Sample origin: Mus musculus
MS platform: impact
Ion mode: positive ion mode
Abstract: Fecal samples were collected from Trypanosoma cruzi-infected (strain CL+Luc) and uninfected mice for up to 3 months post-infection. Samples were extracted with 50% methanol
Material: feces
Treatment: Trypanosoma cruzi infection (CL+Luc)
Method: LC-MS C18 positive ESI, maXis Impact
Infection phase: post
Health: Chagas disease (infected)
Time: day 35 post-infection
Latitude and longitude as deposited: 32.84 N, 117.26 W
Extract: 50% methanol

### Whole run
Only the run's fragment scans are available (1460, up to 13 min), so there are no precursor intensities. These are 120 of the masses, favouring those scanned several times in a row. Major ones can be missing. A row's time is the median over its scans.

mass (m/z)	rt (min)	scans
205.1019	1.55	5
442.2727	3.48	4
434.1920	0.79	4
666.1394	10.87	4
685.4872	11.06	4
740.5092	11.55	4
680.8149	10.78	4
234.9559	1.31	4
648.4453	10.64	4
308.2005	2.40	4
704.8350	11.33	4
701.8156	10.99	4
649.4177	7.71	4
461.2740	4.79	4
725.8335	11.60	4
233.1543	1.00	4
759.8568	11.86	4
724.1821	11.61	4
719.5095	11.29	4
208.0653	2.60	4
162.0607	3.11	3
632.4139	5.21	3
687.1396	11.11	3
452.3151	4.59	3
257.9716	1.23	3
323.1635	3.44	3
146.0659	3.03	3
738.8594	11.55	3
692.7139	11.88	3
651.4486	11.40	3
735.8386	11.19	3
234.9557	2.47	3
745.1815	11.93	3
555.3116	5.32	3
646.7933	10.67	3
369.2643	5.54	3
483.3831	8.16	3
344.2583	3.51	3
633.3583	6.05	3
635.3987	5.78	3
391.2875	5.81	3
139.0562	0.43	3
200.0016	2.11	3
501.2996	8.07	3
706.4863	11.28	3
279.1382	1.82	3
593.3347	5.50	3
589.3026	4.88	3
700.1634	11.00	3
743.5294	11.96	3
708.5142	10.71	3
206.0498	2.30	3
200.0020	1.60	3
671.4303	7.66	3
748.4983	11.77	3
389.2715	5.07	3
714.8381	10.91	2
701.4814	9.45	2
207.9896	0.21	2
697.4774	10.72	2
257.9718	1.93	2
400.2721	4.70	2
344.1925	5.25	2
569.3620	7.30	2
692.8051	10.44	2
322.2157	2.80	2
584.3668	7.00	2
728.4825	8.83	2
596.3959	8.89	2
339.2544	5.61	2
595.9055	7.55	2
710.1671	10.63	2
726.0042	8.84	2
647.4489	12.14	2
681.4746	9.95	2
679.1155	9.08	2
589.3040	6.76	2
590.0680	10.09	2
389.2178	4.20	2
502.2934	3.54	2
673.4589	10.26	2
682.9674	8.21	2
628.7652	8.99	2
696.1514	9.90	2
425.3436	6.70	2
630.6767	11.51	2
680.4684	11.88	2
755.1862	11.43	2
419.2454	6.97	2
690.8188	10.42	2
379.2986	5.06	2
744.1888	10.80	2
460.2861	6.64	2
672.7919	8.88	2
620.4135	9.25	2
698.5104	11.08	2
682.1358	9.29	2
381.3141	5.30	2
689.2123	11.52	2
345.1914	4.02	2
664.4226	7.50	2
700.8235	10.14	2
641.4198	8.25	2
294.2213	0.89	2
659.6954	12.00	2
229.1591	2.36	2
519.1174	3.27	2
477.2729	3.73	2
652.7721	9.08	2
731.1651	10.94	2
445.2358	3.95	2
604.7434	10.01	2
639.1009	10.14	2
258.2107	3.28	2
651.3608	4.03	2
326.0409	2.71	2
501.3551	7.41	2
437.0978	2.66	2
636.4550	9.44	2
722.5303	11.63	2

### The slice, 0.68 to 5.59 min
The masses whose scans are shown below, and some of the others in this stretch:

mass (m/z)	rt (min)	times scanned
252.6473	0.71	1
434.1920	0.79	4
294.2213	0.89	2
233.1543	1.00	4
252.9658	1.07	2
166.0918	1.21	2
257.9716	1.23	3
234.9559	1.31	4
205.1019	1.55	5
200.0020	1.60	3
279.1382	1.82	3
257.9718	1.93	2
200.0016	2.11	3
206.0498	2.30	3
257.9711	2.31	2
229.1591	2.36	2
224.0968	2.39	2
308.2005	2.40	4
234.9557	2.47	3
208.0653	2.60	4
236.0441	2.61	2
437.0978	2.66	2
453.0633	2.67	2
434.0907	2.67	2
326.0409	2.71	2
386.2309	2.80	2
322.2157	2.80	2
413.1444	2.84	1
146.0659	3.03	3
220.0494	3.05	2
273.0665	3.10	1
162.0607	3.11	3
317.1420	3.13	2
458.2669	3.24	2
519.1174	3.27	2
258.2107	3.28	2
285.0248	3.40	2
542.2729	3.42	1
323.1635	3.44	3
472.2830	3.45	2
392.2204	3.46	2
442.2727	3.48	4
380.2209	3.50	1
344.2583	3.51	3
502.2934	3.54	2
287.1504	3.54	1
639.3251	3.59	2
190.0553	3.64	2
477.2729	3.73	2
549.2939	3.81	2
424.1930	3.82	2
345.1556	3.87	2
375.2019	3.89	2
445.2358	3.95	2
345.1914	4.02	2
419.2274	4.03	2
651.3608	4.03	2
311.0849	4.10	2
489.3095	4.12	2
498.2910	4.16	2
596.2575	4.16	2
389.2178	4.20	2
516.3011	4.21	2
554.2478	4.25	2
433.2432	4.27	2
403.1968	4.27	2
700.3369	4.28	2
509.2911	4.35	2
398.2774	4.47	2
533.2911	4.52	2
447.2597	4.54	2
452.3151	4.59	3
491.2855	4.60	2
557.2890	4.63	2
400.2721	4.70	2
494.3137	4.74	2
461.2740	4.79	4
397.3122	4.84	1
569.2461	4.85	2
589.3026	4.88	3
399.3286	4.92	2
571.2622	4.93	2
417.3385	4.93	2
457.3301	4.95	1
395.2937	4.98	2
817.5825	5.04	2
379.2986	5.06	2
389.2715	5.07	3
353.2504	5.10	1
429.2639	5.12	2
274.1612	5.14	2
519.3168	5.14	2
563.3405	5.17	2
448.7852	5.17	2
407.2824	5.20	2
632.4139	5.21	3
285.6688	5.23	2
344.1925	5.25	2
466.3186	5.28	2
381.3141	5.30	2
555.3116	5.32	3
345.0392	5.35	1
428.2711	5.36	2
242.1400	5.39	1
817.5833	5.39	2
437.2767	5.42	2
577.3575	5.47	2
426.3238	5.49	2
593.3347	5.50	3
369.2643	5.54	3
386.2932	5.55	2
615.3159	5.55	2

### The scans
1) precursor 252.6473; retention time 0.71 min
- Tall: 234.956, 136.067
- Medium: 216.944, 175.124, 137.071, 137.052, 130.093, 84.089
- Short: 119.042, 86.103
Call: Reads as inorganic or metal-containing ion. A better scan would help confirm this. Estimated probability 0.73.

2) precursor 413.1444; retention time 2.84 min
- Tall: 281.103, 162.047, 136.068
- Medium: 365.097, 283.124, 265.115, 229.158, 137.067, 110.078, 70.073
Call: Best ion formula, uncertain: C15H21N6O8+.

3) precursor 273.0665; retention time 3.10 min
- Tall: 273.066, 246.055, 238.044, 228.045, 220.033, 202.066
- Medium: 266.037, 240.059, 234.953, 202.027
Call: Reads as metal adduct ion. Estimated probability 0.58.

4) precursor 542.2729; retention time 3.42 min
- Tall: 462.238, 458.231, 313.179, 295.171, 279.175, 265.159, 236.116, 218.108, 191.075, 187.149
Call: Likely formula C25H39N3O10 ([M+H]+, ion C25H40N3O10+). Estimated probability 0.77.
Candidates for C25H39N3O10 [M+H]+, with the chance of each:
CC(C)CC(NC(=O)C(NCC(=O)C(O)C(O)C(O)CO)C(C)O)C(=O)NC(Cc1ccccc1)C(=O)O (in silico), p=0.11
CCC(C)C(NC(=O)C(NCC(=O)C(O)C(O)C(O)CO)C(C)O)C(=O)NC(Cc1ccccc1)C(=O)O (in silico), p=0.07
something else, p=0.82
Peaks:
m/z 187.149 C14H19+
m/z 279.175 C20H23O+
m/z 295.171 C20H23O2+
m/z 313.179 C15H25N2O5+
m/z 458.231 C24H32N3O6+
m/z 462.238 C21H36NO10+ loss of C4H4N2

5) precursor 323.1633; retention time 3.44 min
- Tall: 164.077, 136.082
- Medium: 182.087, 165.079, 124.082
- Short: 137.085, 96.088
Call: Best ion formula, uncertain: C16H23N2O5+. Much of the strong signal is not assigned to this ion.

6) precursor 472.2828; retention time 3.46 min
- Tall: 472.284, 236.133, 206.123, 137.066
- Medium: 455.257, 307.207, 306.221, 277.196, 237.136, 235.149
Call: Best ion formula, uncertain: C26H38N3O5+. Estimated probability 0.64.
Candidates for C26H37N3O5 [M+H]+, with the chance of each:
COc1cc(CCC(=O)NCCCN(CCCCN)C(=O)CCc2ccc(O)cc2)ccc1O (in silico), p=0.07
COc1cc(CCC(=O)NCCCCNCCCNC(=O)CCc2ccc(O)cc2)ccc1O (in silico), p=0.03
something else, p=0.90
Peaks:
m/z 235.149 C18H19+
m/z 277.196 C21H25+ loss of C5H13N3O5
m/z 307.207 C22H27O+ loss of C4H11N3O4
m/z 455.257 C26H35N2O5+ loss of NH3
m/z 472.284 C26H38N3O5+ precursor

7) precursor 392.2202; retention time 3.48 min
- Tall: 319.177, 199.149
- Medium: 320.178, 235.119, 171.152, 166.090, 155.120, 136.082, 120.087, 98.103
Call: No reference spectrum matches. No formula scored well. By mass alone: 171.152 C9H19N2O+, 155.120 C8H15N2O+.

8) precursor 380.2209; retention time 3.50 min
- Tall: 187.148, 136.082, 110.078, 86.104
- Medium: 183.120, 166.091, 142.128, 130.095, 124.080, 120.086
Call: Composition C19H30N3O5+; not identified further. A better scan would help confirm this. Much of the strong signal is not assigned to this ion.

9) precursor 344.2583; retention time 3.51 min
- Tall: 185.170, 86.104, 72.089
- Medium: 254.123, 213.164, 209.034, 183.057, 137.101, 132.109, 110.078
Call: Best ion formula, uncertain: C17H34N3O4+. A better scan would help confirm this. Much of the strong signal is not assigned to this ion.

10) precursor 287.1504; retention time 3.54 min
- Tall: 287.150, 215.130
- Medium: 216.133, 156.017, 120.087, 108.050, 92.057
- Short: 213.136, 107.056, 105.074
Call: Likely formula C12H24O6 ([M+Na]+, ion C12H24NaO6+). Estimated probability 0.82. Class: Carboxylic acids and derivatives. A better scan would help confirm this.
Candidates for C12H24O6 [M+Na]+, with the chance of each:
3-[2-[2-(2-propoxyethoxy)ethoxy]ethoxy]propanoic acid, CCCOCCOCCOCCOCCC(=O)O, p=0.39
something else, p=0.61
Peaks:
m/z 215.130 C11H19O4+
m/z 287.150 C12H24NaO6+ precursor

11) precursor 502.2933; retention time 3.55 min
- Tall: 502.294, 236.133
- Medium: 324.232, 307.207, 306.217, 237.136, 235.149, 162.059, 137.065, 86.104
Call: Best ion formula, uncertain: C27H40N3O6+. Estimated probability 0.60.
Candidates for C27H39N3O6 [M+H]+, with the chance of each:
COc1cc(CCC(=O)NCCCN(CCCCN)C(=O)CCc2ccc(O)c(OC)c2)ccc1O (in silico), p=0.09
COc1cc(CCC(=O)NCCCCNCCCNC(=O)CCc2ccc(O)c(OC)c2)ccc1O (in silico), p=0.04
something else, p=0.87
Peaks:
m/z 235.149 C18H19+
m/z 307.207 C22H27O+ loss of C5H13N3O5

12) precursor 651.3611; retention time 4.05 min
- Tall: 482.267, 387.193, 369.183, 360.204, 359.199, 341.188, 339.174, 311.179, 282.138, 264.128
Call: Likely formula C32H50N4O10 ([M+H]+, ion C32H51N4O10+). Estimated probability 0.94.
Candidates for C32H50N4O10 [M+H]+, with the chance of each:
CC(C)CC(NC(=O)C(Cc1ccccc1)NCC(=O)C(O)C(O)C(O)CO)C(=O)NC(CC(C)C)C(=O)N1CCCC1C(=O)O (in silico), p=0.18
something else, p=0.82
Peaks:
m/z 341.188 C20H25N2O3+
m/z 359.199 C20H27N2O4+
m/z 369.183 C21H25N2O4+

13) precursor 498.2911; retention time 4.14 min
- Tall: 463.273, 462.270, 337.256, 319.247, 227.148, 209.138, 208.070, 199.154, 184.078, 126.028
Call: Composition C26H44NO6S+; not identified further. Estimated probability 0.99.
Peaks:
m/z 184.078 C12H10NO+
m/z 199.154 C12H23S+
m/z 209.138 C13H21S+
m/z 227.148 C13H23OS+
m/z 462.270 C26H40NO4S+ loss of 2 H2O

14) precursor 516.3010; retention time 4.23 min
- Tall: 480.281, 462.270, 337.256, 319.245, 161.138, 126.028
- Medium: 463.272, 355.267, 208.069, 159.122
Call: taurohyocholic acid, C26H45NO7S, [M+H]+, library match (level 2). SMILES CC(CCC(=O)NCCS(=O)(=O)O)C1CCC2C3C(O)C(O)C4CC(O)CCC4(C)C3CCC12C.
Peaks:
m/z 159.122 C9H19S+
m/z 462.270 C26H40NO4S+ loss of 3 H2O
m/z 480.281 C26H42NO5S+ loss of 2 H2O

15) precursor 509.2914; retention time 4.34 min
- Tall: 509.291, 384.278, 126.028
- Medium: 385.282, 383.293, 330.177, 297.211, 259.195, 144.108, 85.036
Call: Likely formula C23H44N2O8S ([M+H]+, ion C23H45N2O8S+). Estimated probability 0.95.
Candidates for C23H44N2O8S [M+H]+, with the chance of each:
C[N+](C)(C)CC(CC(=O)[O-])OC(=O)CCCCCCCCCCCCC(=O)NCCS(=O)(=O)O (in silico), p=0.22
something else, p=0.78
Peaks:
m/z 330.177 C16H28NO4S+ loss of C7H17NO4
m/z 383.293 C21H39N2O4+ loss of C2H6O4S
m/z 384.278 C21H38NO5+ loss of C2H7NO3S
m/z 509.291 C23H45N2O8S+ precursor

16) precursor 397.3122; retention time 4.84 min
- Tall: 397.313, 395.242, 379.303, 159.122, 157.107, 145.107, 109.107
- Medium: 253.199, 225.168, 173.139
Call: Composition C27H41O2+; not identified further. Much of the strong signal is not assigned to this ion.

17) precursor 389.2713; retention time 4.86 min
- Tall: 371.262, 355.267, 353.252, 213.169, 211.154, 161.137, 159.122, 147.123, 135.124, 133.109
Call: Composition C24H37O4+; not identified further. A better scan would help confirm this. Much of the strong signal is not assigned to this ion.

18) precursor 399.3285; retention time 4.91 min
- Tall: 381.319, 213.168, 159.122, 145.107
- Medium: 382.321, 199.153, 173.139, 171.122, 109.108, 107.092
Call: Best ion formula, uncertain: C27H43O2+. A better scan would help confirm this. Much of the strong signal is not assigned to this ion.

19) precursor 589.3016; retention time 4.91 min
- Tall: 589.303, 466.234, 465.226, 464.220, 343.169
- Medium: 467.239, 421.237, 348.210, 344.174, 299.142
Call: Likely formula C33H40N4O6 ([M+H]+, ion C33H41N4O6+). Estimated probability 0.85.
Candidates for C33H40N4O6 [M+H]+, with the chance of each:
CC=C1C(=CC2=NC(=Cc3[nH]c(CC4NC(=O)C(CC)=C4C)c(C)c3CCC(=O)O)C(CCC(=O)O)=C2C)NC(=O)C1C (in silico), p=0.13
something else, p=0.87
Peaks:
m/z 348.210 C22H26N3O+
m/z 464.220 C26H30N3O5+ loss of C7H11NO
m/z 465.226 C28H33O6+ loss of C5H8N4
m/z 466.234 C26H32N3O5+ loss of C7H9NO
m/z 589.303 C33H41N4O6+ precursor

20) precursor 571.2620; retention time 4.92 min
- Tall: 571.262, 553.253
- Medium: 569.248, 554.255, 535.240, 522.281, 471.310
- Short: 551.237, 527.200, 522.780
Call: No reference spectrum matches. No formula scored well. Neutral losses: H2O to 553.253, 2 H2O to 535.240.

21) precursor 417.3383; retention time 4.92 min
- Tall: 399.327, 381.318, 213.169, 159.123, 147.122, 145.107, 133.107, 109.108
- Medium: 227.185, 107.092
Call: Composition C27H45O3+; not identified further. Much of the strong signal is not assigned to this ion.

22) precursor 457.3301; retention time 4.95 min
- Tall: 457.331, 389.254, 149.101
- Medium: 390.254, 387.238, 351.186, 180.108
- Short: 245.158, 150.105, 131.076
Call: Best ion formula, uncertain: C27H46NaO4+. Another ion of the same compound would help confirm this. Much of the strong signal is not assigned to this ion.

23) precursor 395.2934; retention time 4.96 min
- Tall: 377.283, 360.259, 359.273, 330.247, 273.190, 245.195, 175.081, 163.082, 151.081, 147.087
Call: Best ion formula, uncertain: C22H39N2O4+. A better scan would help confirm this. Much of the strong signal is not assigned to this ion.

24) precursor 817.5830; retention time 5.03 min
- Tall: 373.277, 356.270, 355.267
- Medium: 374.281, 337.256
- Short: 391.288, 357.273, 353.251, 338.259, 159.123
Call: Best ion formula, uncertain: C48H81O10+. Estimated probability 0.72.
Peaks:
m/z 337.256 C24H33O+
m/z 355.267 C24H35O2+
m/z 373.277 C24H37O3+

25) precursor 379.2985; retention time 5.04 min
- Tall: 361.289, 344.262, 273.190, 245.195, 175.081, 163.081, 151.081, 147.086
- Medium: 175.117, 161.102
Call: Best ion formula, uncertain: C22H39N2O3+. A better scan would help confirm this. Much of the strong signal is not assigned to this ion.

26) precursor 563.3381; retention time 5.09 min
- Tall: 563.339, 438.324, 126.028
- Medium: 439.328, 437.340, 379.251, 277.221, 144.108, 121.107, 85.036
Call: Likely formula C27H50N2O8S ([M+H]+, ion C27H51N2O8S+). Estimated probability 0.72.
Candidates for C27H50N2O8S [M+H]+, with the chance of each:
C[N+](C)(C)CC(CC(=O)[O-])OC(=O)CCCCCCCC=CCCCCCCCC(=O)NCCS(=O)(=O)O (in silico), p=0.18
something else, p=0.82
Peaks:
m/z 277.221 C15H33O2S+

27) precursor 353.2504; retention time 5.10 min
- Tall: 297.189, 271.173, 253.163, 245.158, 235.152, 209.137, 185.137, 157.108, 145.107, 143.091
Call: Best ion formula, uncertain: C24H33O2+. A better scan would help confirm this. Much of the strong signal is not assigned to this ion.

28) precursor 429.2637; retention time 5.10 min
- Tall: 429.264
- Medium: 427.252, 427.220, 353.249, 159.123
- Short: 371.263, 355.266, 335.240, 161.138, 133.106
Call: Composition C24H38NaO5+; not identified further.

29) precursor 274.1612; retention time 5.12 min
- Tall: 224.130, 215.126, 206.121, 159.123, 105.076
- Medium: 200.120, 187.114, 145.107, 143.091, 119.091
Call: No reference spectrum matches. No formula scored well.

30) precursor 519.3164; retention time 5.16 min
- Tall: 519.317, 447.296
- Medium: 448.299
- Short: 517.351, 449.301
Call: Likely formula C24H48O10 ([M+Na]+, ion C24H48NaO10+). Estimated probability 0.85.
Candidates for C24H48O10 [M+Na]+, with the chance of each:
CC(O)COC(C)COC(C)COC(C)COC(C)COC(C)COC(C)COCCC(=O)O, p=0.22
CC(O)COC(C)COC(C)COC(C)COC(C)COC(C)COC(C)COC(C)C(=O)O (in silico), p=0.04
CCCCCCCOCCOCCOCCOCCOCCOCCOCCOCCC(=O)O, p=0.03
CC(CO)OCC(C)OCC(C)OCC(C)OCC(C)OCC(C)OCC(C)OCCC(=O)O (in silico), p=0.03
something else, p=0.68

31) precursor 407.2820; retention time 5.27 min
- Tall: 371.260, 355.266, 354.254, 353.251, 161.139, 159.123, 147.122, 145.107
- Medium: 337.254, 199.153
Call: Composition C24H39O5+; not identified further. A better scan would help confirm this. Much of the strong signal is not assigned to this ion.

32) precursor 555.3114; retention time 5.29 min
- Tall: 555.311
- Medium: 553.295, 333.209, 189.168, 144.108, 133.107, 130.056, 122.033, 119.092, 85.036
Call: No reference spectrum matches. No formula scored well.

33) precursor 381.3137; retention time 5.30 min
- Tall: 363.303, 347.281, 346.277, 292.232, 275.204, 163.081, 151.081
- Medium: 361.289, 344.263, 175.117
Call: Best ion formula, uncertain: C22H41N2O3+. Much of the strong signal is not assigned to this ion.

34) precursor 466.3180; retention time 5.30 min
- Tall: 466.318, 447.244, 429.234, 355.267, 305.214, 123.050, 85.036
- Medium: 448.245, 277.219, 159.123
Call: Best ion formula, uncertain: C26H44NO6+. A better scan would help confirm this. Much of the strong signal is not assigned to this ion.

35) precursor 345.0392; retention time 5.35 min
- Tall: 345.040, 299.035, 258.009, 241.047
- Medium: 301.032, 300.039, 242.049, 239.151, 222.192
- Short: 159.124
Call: Likely formula C16H12N2O3S2 ([M+H]+, ion C16H13N2O3S2+). Estimated probability 0.78.
Candidates for C16H12N2O3S2 [M+H]+, with the chance of each:
COc1ccc2c(ccc3nc(C4=NC(C(=O)O)CS4)sc32)c1 (in silico), p=0.09
O=C(O)C1CSC(C2=NC3=CC(C=c4cc(O)ccc4=C3)S2)=N1, p=0.03
something else, p=0.88
Peaks:
m/z 299.035 C15H11N2OS2+ loss of CH2O2
m/z 345.040 C16H13N2O3S2+ precursor

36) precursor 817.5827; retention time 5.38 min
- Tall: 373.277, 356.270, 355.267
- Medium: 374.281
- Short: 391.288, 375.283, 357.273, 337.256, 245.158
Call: Best ion formula, uncertain: C48H81O10+. Estimated probability 0.72.
Peaks:
m/z 337.256 C24H33O+
m/z 355.267 C24H35O2+
m/z 373.277 C24H37O3+

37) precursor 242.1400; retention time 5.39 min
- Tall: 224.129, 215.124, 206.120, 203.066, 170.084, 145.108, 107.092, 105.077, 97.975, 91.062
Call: Best ion formula, uncertain: C12H20NO4+. A better scan would help confirm this. Much of the strong signal is not assigned to this ion.

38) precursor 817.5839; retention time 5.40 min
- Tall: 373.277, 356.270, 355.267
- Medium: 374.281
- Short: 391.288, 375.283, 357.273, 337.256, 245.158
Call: Best ion formula, uncertain: C48H81O10+. Estimated probability 0.72.
Peaks:
m/z 337.256 C24H33O+
m/z 355.267 C24H35O2+
m/z 373.277 C24H37O3+

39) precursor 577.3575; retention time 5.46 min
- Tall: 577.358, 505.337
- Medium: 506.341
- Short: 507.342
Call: Likely formula C27H54O11 ([M+Na]+, ion C27H54NaO11+). Another ion of the same compound would help confirm this. Estimated probability 0.87.

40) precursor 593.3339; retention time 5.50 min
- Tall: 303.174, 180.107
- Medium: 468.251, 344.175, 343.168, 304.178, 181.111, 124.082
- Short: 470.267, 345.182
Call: Appears at about the same time as scan 39, and together they fit one molecule, C27H54O11, as [M+Na]+ there and [M+K]+ here. Without that clue: Composition C33H45N4O6+; not identified further.

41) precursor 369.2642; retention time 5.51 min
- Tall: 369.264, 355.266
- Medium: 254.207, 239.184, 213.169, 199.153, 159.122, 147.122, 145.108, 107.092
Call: Best ion formula, uncertain: C21H37O5+. Another ion of the same compound would help confirm this. Much of the strong signal is not assigned to this ion.

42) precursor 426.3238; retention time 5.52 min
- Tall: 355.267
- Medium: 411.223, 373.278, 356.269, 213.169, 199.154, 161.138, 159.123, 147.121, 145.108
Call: [M+NH4]+ of C24H40O5; probably cholic acid, CC(CCC(=O)O)C1CCC2C3C(O)CC4CC(O)CCC4(C)C3CC(O)C12C or a near isomer. Estimated probability 0.72. Class: Steroids and steroid derivatives. A better scan would help confirm this.
Candidates for C24H40O5 [M+NH4]+, with the chance of each:
cholic acid, CC(CCC(=O)O)C1CCC2C3C(O)CC4CC(O)CCC4(C)C3CC(O)C12C, p=0.10
1,3,12-Trihydroxycholan-24-oic acid, CC(CCC(=O)O)C1CCC2C3CCC4CC(O)CC(O)C4(C)C3CC(O)C12C, p=0.05
CC(CCC(=O)O)C1CC(O)C2C3CCC4CC(O)CCC4(C)C3C(O)CC12C, p=0.03
something else, p=0.82
Peaks:
m/z 355.267 C24H35O2+
m/z 373.278 C24H37O3+ loss of 2 H2O + NH3

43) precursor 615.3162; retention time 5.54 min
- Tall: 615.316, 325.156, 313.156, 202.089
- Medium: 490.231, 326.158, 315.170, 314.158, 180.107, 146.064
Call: [M+Na]+ of C33H44N4O6; best candidate, uncertain: Urobilinogen, CCC1=C(C)C(Cc2[nH]c(Cc3[nH]c(CC4NC(=O)C(C)=C4CC)c(C)c3CCC(=O)O)c(CCC(=O)O)c2C)NC1=O. Estimated probability 0.57.
Candidates for C33H44N4O6 [M+Na]+, with the chance of each:
Urobilinogen, CCC1=C(C)C(Cc2[nH]c(Cc3[nH]c(CC4NC(=O)C(C)=C4CC)c(C)c3CCC(=O)O)c(CCC(=O)O)c2C)NC1=O, p=0.57
CCC1=C(C)C(Cc2[nH]c(Cc3[nH]c(CC4NC(=O)C(CC)=C4C)c(C)c3CCC(=O)O)c(CCC(=O)O)c2C)NC1=O, p=0.16
something else, p=0.27
Peaks:
m/z 202.089 C12H12NO2+
m/z 490.231 C26H33N3NaO5+ loss of C7H11NO
m/z 615.316 C33H44N4NaO6+ precursor

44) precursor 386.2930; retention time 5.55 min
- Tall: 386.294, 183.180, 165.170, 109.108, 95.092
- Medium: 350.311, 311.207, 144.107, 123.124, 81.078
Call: Best ion formula, uncertain: C21H40NO5+. A better scan would help confirm this. Much of the strong signal is not assigned to this ion.

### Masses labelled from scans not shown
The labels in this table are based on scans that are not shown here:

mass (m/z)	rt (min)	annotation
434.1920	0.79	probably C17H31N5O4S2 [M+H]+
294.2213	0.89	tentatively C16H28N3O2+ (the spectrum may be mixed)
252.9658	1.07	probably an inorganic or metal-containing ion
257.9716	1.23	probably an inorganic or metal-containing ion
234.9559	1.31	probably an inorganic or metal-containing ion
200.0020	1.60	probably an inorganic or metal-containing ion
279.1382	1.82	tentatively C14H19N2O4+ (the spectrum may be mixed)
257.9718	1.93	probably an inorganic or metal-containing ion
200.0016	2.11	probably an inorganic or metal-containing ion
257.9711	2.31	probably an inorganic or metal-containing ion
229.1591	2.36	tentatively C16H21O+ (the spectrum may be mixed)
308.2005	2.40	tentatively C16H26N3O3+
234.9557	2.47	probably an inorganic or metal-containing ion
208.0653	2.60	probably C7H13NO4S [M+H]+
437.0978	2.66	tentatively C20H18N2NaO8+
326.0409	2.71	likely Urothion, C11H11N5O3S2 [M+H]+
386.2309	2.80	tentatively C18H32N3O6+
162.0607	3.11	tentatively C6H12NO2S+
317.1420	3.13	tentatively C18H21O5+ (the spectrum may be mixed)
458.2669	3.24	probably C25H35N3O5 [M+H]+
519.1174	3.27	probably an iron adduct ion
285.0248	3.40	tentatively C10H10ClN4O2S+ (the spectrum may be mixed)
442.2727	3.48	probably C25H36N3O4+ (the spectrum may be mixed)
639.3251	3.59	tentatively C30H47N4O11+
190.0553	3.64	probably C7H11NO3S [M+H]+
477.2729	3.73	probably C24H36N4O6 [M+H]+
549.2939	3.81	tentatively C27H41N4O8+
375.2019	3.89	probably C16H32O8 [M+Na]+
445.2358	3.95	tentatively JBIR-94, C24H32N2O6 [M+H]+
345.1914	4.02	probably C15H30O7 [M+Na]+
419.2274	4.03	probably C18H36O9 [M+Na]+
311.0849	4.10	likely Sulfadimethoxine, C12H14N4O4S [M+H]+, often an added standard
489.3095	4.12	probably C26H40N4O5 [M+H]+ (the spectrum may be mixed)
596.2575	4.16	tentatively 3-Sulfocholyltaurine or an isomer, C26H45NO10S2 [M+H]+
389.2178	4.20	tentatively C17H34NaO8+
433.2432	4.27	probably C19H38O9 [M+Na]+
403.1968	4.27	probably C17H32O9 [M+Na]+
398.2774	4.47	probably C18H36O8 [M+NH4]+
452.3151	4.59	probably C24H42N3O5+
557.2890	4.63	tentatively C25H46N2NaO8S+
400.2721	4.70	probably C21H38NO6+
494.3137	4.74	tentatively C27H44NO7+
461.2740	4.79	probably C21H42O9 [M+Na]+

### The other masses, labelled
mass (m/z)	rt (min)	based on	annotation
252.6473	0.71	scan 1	probably an inorganic or metal-containing ion
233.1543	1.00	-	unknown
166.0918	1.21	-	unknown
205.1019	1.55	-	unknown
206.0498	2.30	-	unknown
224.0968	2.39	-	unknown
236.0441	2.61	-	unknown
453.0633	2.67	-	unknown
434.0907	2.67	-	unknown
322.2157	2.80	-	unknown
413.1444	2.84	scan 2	tentatively C15H21N6O8+
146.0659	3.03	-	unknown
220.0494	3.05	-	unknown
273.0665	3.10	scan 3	probably a metal adduct ion
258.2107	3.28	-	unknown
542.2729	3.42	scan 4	probably C25H39N3O10 [M+H]+
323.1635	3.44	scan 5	tentatively C16H23N2O5+ (the spectrum may be mixed)
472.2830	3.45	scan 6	tentatively C26H38N3O5+
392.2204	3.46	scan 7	unknown
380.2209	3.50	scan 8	probably C19H30N3O5+ (the spectrum may be mixed)
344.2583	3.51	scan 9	tentatively C17H34N3O4+ (the spectrum may be mixed)
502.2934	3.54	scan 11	tentatively C27H40N3O6+
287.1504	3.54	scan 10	probably C12H24O6 [M+Na]+
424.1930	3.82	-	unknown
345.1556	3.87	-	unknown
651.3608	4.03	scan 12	probably C32H50N4O10 [M+H]+
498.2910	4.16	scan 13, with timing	probably [M+H-H2O]+ of the molecule that gives 516.3011 (putatively taurohyocholic acid)
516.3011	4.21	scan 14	putatively taurohyocholic acid, C26H45NO7S [M+H]+
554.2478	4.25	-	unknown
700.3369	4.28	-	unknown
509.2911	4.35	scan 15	probably C23H44N2O8S [M+H]+
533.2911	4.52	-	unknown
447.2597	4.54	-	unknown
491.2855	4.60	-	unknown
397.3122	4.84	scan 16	probably C27H41O2+ (the spectrum may be mixed)
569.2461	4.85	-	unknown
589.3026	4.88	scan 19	probably C33H40N4O6 [M+H]+
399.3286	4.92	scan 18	tentatively C27H43O2+ (the spectrum may be mixed)
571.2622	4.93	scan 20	unknown
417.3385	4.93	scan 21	probably C27H45O3+ (the spectrum may be mixed)
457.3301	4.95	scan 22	tentatively C27H46NaO4+ (the spectrum may be mixed)
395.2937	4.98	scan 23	tentatively C22H39N2O4+ (the spectrum may be mixed)
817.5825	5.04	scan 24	tentatively C48H81O10+
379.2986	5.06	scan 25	tentatively C22H39N2O3+ (the spectrum may be mixed)
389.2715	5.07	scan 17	probably C24H37O4+ (the spectrum may be mixed)
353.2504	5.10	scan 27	tentatively C24H33O2+ (the spectrum may be mixed)
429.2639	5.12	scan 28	probably C24H38NaO5+
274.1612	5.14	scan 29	unknown
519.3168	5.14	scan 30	probably C24H48O10 [M+Na]+
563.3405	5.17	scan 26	probably C27H50N2O8S [M+H]+
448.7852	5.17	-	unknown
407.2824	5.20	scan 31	probably C24H39O5+ (the spectrum may be mixed)
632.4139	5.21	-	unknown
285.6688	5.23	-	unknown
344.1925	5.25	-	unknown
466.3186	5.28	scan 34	tentatively C26H44NO6+ (the spectrum may be mixed)
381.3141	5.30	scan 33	tentatively C22H41N2O3+ (the spectrum may be mixed)
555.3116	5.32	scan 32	unknown
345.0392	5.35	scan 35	probably C16H12N2O3S2 [M+H]+
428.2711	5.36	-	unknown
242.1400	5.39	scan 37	tentatively C12H20NO4+ (the spectrum may be mixed)
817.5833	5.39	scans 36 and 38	tentatively C48H81O10+
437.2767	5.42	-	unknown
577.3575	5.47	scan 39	probably C27H54O11 [M+Na]+
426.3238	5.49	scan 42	likely cholic acid or an isomer, C24H40O5 [M+NH4]+
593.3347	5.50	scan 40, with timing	probably [M+H]+ of the molecule that gives 615.3159 (tentatively Urobilinogen)
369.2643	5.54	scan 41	tentatively C21H37O5+ (the spectrum may be mixed)
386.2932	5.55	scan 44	tentatively C21H40NO5+ (the spectrum may be mixed)
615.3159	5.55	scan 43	tentatively Urobilinogen, C33H44N4O6 [M+Na]+

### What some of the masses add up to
- At 4.21 min, 2 masses probably come from one molecule, putatively taurohyocholic acid (C26H45NO7S): 516.3011 [M+H]+ and 498.2910 [M+H-H2O]+.
- At 5.55 min, 2 masses probably come from one molecule, tentatively Urobilinogen (C33H44N4O6): 615.3159 [M+Na]+ and 593.3347 [M+H]+.